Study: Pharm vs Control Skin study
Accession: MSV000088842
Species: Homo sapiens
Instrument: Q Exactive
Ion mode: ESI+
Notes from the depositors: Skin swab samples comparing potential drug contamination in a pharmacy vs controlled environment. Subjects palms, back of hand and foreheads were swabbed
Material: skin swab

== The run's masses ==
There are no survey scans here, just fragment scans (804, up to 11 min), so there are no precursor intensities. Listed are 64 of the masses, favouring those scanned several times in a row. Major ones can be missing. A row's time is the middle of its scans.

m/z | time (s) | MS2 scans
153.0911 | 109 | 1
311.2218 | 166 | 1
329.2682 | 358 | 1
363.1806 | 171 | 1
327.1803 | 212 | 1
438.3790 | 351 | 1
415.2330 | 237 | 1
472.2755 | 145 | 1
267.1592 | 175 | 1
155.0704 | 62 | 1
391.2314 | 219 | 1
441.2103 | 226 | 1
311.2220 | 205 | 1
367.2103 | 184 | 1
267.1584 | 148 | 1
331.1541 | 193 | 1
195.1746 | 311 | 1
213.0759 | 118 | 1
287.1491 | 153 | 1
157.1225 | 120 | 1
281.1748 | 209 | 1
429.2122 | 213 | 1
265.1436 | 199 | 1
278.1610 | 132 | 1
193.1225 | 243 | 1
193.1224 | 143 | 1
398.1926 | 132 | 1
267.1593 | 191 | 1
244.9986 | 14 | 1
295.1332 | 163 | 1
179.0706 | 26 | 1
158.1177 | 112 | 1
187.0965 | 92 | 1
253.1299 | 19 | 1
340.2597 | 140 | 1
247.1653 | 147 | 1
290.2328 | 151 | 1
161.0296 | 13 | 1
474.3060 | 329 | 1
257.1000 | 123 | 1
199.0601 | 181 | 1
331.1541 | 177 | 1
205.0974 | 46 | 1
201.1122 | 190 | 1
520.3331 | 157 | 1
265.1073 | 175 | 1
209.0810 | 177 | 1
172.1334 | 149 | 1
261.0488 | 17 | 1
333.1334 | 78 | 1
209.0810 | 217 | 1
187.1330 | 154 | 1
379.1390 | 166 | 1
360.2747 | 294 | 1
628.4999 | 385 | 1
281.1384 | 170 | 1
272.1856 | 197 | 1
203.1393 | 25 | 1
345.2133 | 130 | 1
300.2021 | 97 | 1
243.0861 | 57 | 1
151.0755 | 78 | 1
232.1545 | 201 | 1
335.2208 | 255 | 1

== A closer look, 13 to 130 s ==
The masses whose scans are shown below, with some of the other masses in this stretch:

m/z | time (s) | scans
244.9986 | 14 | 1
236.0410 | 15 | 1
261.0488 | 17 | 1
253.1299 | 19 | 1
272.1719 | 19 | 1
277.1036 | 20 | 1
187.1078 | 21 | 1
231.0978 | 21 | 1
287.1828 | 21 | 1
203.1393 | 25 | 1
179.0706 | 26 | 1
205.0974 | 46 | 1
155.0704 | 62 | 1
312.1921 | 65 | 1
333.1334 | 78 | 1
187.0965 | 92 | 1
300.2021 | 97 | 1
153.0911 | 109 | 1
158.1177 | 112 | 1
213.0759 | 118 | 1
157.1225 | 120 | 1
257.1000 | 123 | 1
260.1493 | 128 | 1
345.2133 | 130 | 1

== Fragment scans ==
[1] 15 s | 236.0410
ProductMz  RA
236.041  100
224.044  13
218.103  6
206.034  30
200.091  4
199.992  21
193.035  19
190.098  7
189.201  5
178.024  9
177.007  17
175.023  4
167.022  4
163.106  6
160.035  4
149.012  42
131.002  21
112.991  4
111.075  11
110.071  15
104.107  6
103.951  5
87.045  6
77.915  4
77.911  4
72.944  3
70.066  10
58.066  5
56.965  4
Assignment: Composition C6H12KN3NaO3+; not identified further. This ion alone may not settle the call.

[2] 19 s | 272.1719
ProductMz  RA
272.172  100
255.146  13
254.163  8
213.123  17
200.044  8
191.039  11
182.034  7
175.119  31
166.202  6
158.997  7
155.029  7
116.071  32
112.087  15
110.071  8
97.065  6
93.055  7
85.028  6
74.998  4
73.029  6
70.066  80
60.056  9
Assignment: C11H22N5O3+; most likely C11H21N5O3 as [M+H]+. No structure assigned. Class: Carboxylic acids and derivatives.
Candidates for C11H21N5O3 [M+H]+, with the chance of each:
  NC(N)=NCCCC(N)C(=O)N1CCCC1C(=O)O: 0.40
  Prolylarginine, N=C(N)NCCCC(NC(=O)C1CCCN1)C(=O)O: 0.07
  other: 0.53

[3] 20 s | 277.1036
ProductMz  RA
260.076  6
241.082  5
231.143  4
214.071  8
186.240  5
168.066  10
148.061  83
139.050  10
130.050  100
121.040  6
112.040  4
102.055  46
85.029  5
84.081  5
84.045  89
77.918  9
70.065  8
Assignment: C10H16N2O7, seen as [M+H]+. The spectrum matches .gamma.-Glutamyl-L-glutamic Acid, NC(CCC(=O)NC(CCC(=O)O)C(=O)O)C(=O)O (MSI level 2). Belongs to Organic acids and derivatives > Carboxylic acids and derivatives.

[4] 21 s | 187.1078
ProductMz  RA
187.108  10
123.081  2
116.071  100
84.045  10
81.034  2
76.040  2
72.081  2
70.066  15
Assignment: C8H15N2O3+; most likely C8H14N2O3 as [M+H]+. No structure assigned. Class: Carboxylic acids and derivatives.
Candidates for C8H14N2O3 [M+H]+, with the chance of each:
  Alanyl-proline, CC(N)C(=O)N1CCCC1C(=O)O: 0.44
  other: 0.56

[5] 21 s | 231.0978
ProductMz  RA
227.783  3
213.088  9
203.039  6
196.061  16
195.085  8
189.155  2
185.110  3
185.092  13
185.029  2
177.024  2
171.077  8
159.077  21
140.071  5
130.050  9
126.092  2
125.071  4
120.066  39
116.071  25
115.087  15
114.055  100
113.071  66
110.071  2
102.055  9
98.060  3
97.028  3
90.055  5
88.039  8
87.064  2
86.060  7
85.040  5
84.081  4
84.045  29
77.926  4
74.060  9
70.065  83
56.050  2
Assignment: Composition C9H15N2O5+; not identified further. Class: Carboxylic acids and derivatives.

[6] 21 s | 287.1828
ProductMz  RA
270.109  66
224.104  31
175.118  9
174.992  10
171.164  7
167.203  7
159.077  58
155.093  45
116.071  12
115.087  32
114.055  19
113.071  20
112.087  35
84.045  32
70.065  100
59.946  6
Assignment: Low-mass fragments fit 155.093 C6H11N4O+, 115.087 C5H11N2O+, 112.087 C5H10N3+, 84.045 C4H6NO+, 70.065 C4H8N+. No confident formula. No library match.

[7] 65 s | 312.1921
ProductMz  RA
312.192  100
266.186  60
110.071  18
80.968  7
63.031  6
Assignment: Mass differences fit CH2O2 to 266.186. C15H26N3O4+; most likely C15H25N3O4 as [M+H]+. No structure assigned. Class: Carboxylic acids and derivatives.

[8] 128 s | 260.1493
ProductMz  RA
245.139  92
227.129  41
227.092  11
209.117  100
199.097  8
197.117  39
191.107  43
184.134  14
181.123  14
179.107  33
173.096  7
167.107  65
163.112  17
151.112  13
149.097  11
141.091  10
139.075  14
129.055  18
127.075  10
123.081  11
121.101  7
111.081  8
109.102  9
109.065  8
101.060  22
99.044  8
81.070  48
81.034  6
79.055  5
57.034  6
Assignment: Composition C12H22NO5+; not identified further.

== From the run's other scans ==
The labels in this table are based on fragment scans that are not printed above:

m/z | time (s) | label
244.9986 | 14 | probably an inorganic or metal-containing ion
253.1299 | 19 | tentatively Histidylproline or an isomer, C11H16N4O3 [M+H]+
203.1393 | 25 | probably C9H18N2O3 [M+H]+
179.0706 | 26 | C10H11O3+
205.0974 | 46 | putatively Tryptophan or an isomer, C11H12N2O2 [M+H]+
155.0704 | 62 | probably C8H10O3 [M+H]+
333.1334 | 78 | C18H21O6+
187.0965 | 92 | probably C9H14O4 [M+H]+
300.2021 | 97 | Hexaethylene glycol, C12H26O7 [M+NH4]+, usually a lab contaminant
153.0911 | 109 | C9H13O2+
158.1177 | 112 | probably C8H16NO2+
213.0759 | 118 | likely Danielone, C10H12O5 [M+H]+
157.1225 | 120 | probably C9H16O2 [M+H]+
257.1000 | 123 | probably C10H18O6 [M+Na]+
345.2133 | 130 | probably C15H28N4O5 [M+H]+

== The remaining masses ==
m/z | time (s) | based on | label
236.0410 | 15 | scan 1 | probably C6H12KN3NaO3+
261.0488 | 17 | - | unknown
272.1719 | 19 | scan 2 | probably C11H21N5O3 [M+H]+
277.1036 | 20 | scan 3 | putatively .gamma.-Glutamyl-L-glutamic Acid, C10H16N2O7 [M+H]+
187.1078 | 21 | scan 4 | probably C8H14N2O3 [M+H]+
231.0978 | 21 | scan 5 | C9H15N2O5+
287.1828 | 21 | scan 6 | unknown
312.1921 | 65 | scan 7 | probably C15H25N3O4 [M+H]+
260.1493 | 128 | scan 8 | C12H22NO5+